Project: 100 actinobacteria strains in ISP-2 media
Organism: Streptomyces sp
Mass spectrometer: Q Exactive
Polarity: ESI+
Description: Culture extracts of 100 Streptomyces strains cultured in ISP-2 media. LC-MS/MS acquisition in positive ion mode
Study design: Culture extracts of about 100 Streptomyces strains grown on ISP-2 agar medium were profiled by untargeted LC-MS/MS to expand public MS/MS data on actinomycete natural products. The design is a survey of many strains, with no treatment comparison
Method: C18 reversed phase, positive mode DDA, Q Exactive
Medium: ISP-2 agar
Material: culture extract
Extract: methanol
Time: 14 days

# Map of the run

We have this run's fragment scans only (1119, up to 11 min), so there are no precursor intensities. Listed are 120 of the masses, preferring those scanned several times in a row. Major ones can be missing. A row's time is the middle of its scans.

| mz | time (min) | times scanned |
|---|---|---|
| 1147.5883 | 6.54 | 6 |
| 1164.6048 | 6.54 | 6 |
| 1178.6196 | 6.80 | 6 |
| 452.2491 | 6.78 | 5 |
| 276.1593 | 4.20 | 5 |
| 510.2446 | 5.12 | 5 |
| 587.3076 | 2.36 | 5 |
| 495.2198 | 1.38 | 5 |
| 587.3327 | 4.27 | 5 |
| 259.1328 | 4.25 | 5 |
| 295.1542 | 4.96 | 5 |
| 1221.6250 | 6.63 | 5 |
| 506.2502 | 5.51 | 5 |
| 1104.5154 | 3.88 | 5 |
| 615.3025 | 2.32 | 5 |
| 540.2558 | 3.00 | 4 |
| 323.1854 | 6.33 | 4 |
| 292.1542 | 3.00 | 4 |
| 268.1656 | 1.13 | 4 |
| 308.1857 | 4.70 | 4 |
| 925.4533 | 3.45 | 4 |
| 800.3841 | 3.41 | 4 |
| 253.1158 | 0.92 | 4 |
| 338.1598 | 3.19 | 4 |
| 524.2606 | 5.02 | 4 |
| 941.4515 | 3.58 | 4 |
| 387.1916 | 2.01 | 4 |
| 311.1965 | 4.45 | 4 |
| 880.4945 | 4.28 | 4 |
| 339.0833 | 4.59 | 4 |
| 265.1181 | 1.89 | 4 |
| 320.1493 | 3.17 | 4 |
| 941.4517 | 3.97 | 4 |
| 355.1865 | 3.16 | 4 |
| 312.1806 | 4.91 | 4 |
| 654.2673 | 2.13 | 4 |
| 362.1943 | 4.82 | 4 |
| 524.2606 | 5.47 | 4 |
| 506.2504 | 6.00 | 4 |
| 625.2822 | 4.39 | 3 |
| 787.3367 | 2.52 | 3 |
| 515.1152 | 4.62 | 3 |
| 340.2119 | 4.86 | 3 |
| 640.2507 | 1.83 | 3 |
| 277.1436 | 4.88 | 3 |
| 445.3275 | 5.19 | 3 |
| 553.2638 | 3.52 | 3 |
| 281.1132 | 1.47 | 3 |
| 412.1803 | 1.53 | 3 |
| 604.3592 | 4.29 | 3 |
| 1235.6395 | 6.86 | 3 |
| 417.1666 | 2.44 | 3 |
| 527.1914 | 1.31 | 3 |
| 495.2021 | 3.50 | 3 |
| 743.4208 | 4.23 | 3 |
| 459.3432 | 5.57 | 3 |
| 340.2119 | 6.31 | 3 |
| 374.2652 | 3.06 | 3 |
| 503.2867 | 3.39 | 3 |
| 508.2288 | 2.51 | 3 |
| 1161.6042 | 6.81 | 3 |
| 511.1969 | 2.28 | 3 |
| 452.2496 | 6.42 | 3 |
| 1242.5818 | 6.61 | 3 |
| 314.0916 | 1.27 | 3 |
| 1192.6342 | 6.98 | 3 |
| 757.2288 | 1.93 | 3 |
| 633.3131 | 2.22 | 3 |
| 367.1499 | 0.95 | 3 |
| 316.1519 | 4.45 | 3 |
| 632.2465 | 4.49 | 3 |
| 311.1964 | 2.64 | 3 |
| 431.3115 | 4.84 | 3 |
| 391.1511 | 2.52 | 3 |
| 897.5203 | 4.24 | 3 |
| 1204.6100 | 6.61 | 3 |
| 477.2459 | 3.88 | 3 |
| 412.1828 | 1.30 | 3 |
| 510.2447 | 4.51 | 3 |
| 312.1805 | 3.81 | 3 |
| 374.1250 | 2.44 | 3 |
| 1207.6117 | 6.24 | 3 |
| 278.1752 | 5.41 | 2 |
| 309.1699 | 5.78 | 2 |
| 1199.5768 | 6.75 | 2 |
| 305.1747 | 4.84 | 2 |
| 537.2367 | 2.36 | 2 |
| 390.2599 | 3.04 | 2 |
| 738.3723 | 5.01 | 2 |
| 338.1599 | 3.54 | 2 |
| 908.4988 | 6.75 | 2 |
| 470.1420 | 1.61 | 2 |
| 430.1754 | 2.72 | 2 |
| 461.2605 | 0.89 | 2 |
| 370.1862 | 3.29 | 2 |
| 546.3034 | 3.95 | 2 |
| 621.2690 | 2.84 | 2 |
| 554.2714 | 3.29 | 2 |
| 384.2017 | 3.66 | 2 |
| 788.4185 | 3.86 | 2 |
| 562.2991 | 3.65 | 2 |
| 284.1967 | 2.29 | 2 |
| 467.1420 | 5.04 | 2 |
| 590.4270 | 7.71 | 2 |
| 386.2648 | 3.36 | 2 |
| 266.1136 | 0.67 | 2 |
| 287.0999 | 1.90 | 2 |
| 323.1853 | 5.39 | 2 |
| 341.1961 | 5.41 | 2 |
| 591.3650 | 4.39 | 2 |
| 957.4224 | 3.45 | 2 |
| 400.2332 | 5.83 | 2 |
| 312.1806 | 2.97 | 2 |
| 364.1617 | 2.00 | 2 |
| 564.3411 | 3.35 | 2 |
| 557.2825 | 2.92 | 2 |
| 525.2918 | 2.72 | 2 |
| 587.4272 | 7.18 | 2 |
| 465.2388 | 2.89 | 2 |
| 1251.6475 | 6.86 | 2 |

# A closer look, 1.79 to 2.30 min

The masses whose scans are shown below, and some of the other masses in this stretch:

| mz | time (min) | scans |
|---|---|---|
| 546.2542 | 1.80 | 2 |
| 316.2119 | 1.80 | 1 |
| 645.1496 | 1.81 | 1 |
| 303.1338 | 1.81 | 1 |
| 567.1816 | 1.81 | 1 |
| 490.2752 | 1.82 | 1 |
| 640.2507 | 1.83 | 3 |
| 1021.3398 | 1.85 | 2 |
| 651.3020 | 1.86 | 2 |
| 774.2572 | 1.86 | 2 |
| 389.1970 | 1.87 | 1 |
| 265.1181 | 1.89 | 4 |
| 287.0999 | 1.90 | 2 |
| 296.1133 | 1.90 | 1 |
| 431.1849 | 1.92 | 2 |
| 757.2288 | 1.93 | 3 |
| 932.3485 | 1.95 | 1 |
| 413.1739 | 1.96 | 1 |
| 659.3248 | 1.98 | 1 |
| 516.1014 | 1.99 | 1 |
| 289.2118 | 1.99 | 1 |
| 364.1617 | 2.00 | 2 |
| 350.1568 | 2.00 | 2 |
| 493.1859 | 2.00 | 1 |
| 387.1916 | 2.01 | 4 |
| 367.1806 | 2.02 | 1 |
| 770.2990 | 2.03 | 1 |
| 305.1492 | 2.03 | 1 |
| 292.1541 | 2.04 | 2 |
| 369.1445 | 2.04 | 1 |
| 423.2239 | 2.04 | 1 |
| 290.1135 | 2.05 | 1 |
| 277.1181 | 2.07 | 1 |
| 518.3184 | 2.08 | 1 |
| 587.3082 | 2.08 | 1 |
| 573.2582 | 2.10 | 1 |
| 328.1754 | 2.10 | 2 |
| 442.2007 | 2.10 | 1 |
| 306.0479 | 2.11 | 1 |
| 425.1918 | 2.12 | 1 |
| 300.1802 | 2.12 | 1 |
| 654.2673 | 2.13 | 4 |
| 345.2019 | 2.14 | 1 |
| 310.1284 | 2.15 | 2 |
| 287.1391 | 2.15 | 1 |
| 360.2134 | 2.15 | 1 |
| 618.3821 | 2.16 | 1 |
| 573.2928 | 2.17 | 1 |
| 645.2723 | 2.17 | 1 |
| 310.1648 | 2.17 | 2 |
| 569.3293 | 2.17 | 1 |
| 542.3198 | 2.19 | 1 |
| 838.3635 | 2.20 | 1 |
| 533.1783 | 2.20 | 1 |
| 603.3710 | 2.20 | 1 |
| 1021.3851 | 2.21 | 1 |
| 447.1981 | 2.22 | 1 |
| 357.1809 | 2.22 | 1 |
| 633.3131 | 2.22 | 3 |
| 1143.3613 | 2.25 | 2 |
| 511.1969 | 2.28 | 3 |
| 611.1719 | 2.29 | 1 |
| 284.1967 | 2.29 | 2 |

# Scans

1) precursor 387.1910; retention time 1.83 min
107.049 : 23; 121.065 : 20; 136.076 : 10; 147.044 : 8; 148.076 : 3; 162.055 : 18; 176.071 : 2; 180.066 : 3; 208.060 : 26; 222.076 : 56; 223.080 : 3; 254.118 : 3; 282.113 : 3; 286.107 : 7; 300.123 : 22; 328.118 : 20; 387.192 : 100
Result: Ion C21H27N2O5+, likely [M]+ of C21H27N2O5; structure open. Estimated probability 0.95. Likely class: Carboxylic acids and derivatives.
Structure candidates for C21H27N2O5 [M]+, most likely first: 0.22 C[N+](C)(C)C(Cc1ccc(O)cc1)C(=O)NC(Cc1ccc(O)cc1)C(=O)O (in silico); 0.78 none of these

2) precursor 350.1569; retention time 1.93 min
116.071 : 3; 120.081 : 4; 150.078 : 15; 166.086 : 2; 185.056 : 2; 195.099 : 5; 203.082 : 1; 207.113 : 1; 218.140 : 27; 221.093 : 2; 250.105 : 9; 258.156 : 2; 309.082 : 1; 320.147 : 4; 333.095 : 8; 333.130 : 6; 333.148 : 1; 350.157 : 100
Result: Losses from the precursor: NH3 to 333.130, CH2O to 320.147. Low-mass fragments fit 120.081 C8H10N+, 116.071 C5H10NO2+. Formula: undetermined. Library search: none.

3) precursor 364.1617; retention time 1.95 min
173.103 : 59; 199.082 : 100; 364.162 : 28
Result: Ion C16H22N5O5+, likely [M+H]+ of C16H21N5O5; structure open. Estimated probability 0.88. Likely class: Carboxylic acids and derivatives.

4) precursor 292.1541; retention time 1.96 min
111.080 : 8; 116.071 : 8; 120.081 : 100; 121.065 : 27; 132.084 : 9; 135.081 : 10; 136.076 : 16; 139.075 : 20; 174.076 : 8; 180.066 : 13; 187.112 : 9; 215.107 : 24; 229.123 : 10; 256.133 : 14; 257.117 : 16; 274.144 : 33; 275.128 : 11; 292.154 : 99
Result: The ion is C16H22NO4+. Estimated probability 0.99.

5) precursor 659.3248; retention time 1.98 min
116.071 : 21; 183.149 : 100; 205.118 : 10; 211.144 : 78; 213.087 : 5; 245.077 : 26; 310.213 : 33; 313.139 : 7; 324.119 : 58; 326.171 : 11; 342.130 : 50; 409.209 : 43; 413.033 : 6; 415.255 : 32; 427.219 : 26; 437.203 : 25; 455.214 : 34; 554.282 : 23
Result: Ion C28H47N6O12+, likely [M+H]+ of C28H46N6O12; structure open. Estimated probability 1.00. Likely class: Polypeptides.

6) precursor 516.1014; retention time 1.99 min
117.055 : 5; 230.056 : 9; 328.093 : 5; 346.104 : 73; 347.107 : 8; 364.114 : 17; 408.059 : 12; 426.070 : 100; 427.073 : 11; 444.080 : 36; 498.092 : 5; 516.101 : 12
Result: [M+H]+ of C19H22N3O12P, probably CC(OP(=O)(O)OCC(O)C(O)C(O)Cn1c2nc(=O)[nH]c(=O)c-2cc2ccc(O)cc21)C(=O)O. Estimated probability 0.75.
Structure candidates for C19H22N3O12P [M+H]+, most likely first: 0.75 CC(OP(=O)(O)OCC(O)C(O)C(O)Cn1c2nc(=O)[nH]c(=O)c-2cc2ccc(O)cc21)C(=O)O; 0.25 none of these

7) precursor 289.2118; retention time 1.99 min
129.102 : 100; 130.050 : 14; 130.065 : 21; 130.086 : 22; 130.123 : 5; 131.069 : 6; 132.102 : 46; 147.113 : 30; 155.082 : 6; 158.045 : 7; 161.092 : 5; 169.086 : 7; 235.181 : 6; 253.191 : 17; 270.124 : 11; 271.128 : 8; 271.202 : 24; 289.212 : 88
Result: Ion C14H29N2O4+, likely [M+H]+ of C14H28N2O4; structure open. Estimated probability 0.97. Likely class: Carboxylic acids and derivatives.
Structure candidates for C14H28N2O4 [M+H]+, most likely first: 0.17 CCCCCC(O)CC(=O)NC(CCCCN)C(=O)O (in silico); 0.83 none of these

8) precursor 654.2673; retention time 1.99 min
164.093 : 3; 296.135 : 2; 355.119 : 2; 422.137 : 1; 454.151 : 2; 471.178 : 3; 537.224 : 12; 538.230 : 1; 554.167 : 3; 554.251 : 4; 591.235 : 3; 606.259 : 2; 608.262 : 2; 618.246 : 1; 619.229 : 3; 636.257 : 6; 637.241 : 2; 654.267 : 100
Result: Losses from the precursor: NH3 to 637.241, H2O to 636.257, H2O + NH3 to 619.229, CH2O2 to 608.262. Candidate ion formulas, none certain: C33H40N3O11+ 0.25. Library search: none.

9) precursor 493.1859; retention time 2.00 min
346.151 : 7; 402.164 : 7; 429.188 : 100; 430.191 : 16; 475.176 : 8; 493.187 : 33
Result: Formula: undetermined. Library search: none.

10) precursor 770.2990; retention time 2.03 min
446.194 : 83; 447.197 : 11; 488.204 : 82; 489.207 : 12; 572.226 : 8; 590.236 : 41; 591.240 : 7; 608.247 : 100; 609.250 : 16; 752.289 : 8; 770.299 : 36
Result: Losses from the precursor: C6H10O5 to 608.247, C6H12O6 to 590.236, C12H20O10 to 446.194. Formula: undetermined. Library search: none.

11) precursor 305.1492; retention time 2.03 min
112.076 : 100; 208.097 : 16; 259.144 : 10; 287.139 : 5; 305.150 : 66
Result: Ion C16H21N2O4+, likely [M+H]+ of C16H20N2O4; structure open. Estimated probability 0.96. Likely class: Carboxylic acids and derivatives.
Structure candidates for C16H20N2O4 [M+H]+, most likely first: 0.23 CC(=O)N1CCCC1C(=O)NC(Cc1ccccc1)C(=O)O; 0.04 CC(=O)NC(Cc1ccccc1)C(=O)N1CCCC1C(=O)O; 0.73 none of these

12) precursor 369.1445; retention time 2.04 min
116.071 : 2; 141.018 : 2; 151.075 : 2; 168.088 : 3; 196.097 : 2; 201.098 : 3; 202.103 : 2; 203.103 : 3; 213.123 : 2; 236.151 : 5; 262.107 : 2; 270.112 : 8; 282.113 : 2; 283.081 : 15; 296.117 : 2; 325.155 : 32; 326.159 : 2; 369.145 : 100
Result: Losses from the precursor: CO2 to 325.155. Best ion formula, uncertain: C20H21N2O5+. This ion alone may not settle the call. Estimated probability 0.59.

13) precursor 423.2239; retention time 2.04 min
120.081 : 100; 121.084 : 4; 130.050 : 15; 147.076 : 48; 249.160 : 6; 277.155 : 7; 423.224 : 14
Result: Ion C20H31N4O6+, likely [M+H]+ of C20H30N4O6; structure open. Estimated probability 1.00.

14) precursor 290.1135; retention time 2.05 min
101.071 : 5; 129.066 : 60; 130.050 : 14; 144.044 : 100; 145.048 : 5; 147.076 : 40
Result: Ion C14H16N3O4+, likely [M+H]+ of C14H15N3O4; structure open. Estimated probability 0.99. Likely class: Carboxylic acids and derivatives.
Structure candidates for C14H15N3O4 [M+H]+, most likely first: 0.15 5-amino-2-(1H-indole-3-carbonylamino)-5-oxopentanoic acid, NC(=O)CCC(NC(=O)c1c[nH]c2ccccc12)C(=O)O (in silico); 0.85 none of these

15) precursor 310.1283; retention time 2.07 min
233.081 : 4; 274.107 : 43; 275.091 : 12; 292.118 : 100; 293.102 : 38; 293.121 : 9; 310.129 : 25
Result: Ion C15H20NO6+, likely [M+H]+ of C15H19NO6; structure open. Estimated probability 0.97.

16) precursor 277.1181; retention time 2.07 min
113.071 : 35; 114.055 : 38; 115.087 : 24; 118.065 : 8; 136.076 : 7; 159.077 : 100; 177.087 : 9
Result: The ion is C14H17N2O4+. Estimated probability 0.94.

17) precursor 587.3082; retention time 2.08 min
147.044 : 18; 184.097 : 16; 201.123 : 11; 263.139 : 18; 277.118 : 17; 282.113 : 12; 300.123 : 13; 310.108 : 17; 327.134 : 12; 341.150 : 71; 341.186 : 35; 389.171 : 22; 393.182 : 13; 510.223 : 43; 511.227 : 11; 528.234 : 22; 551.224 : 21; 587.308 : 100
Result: Losses from the precursor: C3H9N to 528.234. Best ion formula, uncertain: C30H43N4O8+. This scan alone may not settle the call. Estimated probability 0.82.

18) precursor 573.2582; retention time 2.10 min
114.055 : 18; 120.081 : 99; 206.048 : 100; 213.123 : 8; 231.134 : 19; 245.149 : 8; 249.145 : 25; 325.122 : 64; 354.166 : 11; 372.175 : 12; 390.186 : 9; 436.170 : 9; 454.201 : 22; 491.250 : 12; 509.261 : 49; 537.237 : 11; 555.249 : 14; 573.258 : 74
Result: Losses from the precursor: H2O to 555.249, 2 H2O to 537.237. Low-mass fragments fit 120.081 C8H10N+, 114.055 C5H8NO2+. Candidate ion formulas, none certain: C25H41N4O9S+ 0.22. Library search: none.

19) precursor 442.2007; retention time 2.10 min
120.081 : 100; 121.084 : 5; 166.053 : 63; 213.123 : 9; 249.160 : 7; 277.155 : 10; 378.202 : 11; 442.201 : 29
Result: Ion C20H32N3O6S+, likely [M+H]+ of C20H31N3O6S; structure open. Estimated probability 0.99. Likely class: Peptidomimetics.
Structure candidates for C20H31N3O6S [M+H]+, most likely first: 0.12 CC(C)C(NC(=O)C(O)C(N)Cc1ccccc1)C(=O)NC(CCS(C)=O)C(=O)O (in silico); 0.88 none of these

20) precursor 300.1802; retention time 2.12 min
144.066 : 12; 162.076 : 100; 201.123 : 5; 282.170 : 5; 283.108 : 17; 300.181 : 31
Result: Best ion formula, uncertain: C15H26NO5+. Estimated probability 0.81.

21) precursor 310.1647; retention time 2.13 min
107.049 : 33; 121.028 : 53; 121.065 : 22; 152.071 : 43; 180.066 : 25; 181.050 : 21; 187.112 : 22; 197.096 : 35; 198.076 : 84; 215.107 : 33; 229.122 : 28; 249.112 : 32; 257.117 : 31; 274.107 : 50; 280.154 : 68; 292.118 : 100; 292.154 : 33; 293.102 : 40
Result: Losses from the precursor: H2O to 292.154, CH2O to 280.154. The ion is C16H24NO5+. Estimated probability 0.92.

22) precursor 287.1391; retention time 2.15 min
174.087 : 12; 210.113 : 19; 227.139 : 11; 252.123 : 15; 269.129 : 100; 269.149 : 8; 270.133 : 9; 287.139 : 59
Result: Best ion formula, uncertain: C16H19N2O3+. Estimated probability 0.69.
Structure candidates for C16H18N2O3 [M+H]+, most likely first: 0.12 OCC(O)C(O)CCc1nccc2c1[nH]c1ccccc12 (in silico); 0.05 Epiisopiloturine, Cn1cnc(CC2COC(=O)C2C(O)c2ccccc2)c1; 0.04 Pilosine, Cn1cncc1CC1COC(=O)C1C(O)c1ccccc1; 0.79 none of these

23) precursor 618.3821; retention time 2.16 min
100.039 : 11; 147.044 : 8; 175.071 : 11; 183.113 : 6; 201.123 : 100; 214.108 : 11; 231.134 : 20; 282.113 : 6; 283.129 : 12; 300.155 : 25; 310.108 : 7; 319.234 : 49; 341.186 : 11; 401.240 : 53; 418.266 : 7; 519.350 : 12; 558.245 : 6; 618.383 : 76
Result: Ion C27H52N7O9+, likely [M+H]+ of C27H51N7O9; structure open. Estimated probability 0.95. Likely class: Fatty Acyls.
Structure candidates for C27H51N7O9 [M+H]+, most likely first: 0.13 NCCCCCN(O)C(=O)CCC(=O)NCCCCCN(O)C(=O)CCC(=O)NCCCCCN(O)C(=O)CCC(N)=O (in silico); 0.87 none of these

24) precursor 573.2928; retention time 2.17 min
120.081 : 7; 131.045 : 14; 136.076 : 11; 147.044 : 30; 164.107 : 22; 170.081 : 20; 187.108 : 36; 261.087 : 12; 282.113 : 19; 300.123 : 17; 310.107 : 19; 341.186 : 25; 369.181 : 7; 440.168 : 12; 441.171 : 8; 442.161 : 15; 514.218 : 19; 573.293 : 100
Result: Losses from the precursor: C3H9N to 514.218. Low-mass fragments fit 170.081 C8H12NO3+, 164.107 C10H14NO+, 136.076 C8H10NO+, 120.081 C8H10N+. Formula: undetermined. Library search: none.

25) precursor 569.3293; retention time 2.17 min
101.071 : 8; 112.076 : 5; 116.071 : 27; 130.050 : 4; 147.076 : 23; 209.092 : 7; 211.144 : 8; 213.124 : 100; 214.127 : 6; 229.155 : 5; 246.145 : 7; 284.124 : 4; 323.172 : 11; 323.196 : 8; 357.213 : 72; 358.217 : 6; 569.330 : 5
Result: Ion C24H46N6NaO8+, likely [M+Na]+ of C24H46N6O8; structure open. Estimated probability 0.89. Likely class: Fatty Acyls. This scan alone may not settle the call.
Structure candidates for C24H46N6O8 [M+Na]+, most likely first: 0.40 CC(=O)N(O)CCCCCNC(=O)CCC(=O)N(O)CCCCCNC(=O)CCC(=O)N(O)CCCCN; 0.05 CC(=O)N(O)CCCCN=C(O)CCC(=O)N(O)CCCCCN=C(O)CCC(=O)N(O)CCCCCN; 0.55 none of these

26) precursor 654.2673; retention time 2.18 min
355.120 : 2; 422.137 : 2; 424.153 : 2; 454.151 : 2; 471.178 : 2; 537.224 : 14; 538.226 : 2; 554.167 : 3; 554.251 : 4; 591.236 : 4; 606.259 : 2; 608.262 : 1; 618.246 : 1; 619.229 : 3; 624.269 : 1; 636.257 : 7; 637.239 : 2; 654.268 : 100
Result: Losses from the precursor: NH3 to 637.239, H2O to 636.257, H2O + NH3 to 619.229, CH2O2 to 608.262. Candidate ion formulas, none certain: C33H40N3O11+ 0.21. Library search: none.

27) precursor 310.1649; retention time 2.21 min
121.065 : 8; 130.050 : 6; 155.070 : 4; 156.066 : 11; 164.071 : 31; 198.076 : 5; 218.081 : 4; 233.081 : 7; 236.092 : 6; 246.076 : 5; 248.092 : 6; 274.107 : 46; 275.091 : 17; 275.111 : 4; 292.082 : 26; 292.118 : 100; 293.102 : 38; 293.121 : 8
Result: The ion is C16H24NO5+. This scan alone may not settle the call. Much of the strong signal is not assigned to this ion.

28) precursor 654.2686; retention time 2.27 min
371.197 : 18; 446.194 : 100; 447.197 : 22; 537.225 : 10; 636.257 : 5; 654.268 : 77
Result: Candidate ion formulas, none certain: C36H41NNaO9+ 0.11. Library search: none.

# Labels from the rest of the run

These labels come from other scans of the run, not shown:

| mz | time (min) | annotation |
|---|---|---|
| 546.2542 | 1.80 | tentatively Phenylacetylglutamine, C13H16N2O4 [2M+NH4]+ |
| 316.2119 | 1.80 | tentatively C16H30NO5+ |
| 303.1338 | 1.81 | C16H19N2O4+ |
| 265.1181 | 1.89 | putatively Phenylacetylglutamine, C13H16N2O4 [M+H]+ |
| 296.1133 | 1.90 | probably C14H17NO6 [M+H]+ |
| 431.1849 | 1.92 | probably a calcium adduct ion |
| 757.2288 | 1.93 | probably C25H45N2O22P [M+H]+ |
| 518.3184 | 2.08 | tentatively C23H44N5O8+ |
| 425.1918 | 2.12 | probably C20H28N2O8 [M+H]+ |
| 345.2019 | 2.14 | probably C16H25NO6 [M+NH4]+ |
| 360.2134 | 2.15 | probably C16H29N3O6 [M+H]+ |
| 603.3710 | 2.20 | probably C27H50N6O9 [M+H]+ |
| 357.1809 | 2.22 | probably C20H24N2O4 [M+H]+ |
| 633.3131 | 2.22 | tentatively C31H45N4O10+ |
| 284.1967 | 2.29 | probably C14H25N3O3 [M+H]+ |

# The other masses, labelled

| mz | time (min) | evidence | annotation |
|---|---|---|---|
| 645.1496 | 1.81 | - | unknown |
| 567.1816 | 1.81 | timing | probably [2M+K]+ of the molecule that gives 546.2542 (tentatively Phenylacetylglutamine) |
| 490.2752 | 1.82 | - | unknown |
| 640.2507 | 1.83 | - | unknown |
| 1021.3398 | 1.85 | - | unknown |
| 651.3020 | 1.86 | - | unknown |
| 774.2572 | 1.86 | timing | probably [M+NH4]+ of the molecule that gives 757.2288 (C25H45N2O22P) |
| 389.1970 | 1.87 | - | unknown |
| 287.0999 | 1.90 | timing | probably [M+Na]+ of the molecule that gives 265.1181 (putatively Phenylacetylglutamine) |
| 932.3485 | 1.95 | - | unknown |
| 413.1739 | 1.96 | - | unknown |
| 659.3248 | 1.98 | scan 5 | probably C28H46N6O12 [M+H]+ |
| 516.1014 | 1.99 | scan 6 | likely CC(OP(=O)(O)OCC(O)C(O)C(O)Cn1c2nc(=O)[nH]c(=O)c-2cc2ccc(O)cc21)C(=O)O, C19H22N3O12P [M+H]+ |
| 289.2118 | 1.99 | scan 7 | probably C14H28N2O4 [M+H]+ |
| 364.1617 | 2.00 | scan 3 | probably C16H21N5O5 [M+H]+ |
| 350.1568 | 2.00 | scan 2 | unknown |
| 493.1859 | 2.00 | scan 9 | unknown |
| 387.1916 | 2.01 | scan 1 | probably C21H27N2O5 [M]+ |
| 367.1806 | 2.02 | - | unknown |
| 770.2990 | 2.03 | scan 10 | unknown |
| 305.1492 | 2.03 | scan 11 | probably C16H20N2O4 [M+H]+ |
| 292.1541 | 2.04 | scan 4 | C16H22NO4+ |
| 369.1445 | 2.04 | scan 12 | tentatively C20H21N2O5+ |
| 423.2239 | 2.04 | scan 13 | probably C20H30N4O6 [M+H]+ |
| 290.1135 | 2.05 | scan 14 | probably C14H15N3O4 [M+H]+ |
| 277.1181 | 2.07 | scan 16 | C14H17N2O4+ |
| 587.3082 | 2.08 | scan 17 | tentatively C30H43N4O8+ |
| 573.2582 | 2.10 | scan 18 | unknown |
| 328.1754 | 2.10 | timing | probably [M+H]+ of the molecule that gives 345.2019 (C16H25NO6) |
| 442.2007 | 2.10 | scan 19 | probably C20H31N3O6S [M+H]+ |
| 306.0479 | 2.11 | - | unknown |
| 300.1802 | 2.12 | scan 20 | tentatively C15H26NO5+ |
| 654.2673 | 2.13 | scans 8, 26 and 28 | unknown |
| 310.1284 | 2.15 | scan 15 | probably C15H19NO6 [M+H]+ |
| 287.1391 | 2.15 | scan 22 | tentatively C16H19N2O3+ |
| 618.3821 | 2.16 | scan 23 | probably C27H51N7O9 [M+H]+ |
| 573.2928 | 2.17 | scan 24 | unknown |
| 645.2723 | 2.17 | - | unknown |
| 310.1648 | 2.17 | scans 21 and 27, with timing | probably [M+H-H2O]+ of the molecule that gives 345.2019 (C16H25NO6) |
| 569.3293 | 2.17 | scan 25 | probably C24H46N6O8 [M+Na]+ |
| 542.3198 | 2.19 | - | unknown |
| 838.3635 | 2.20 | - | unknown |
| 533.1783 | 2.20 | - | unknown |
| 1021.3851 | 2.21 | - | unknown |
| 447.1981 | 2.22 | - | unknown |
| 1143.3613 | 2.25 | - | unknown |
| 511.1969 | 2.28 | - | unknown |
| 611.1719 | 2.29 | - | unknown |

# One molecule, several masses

- At 1.80 min, 2 masses probably come from one molecule, tentatively Phenylacetylglutamine (C13H16N2O4): 546.2542 [2M+NH4]+ and 567.1816 [2M+K]+.
- At 1.89 min, 2 masses probably come from one molecule, putatively Phenylacetylglutamine (C13H16N2O4): 265.1181 [M+H]+ and 287.0999 [M+Na]+.
- At 1.93 min, 2 masses probably come from one molecule, C25H45N2O22P: 757.2288 [M+H]+ and 774.2572 [M+NH4]+.
- At 2.14 min, 3 masses probably come from one molecule, C16H25NO6: 345.2019 [M+NH4]+, 328.1754 [M+H]+ and 310.1648 [M+H-H2O]+.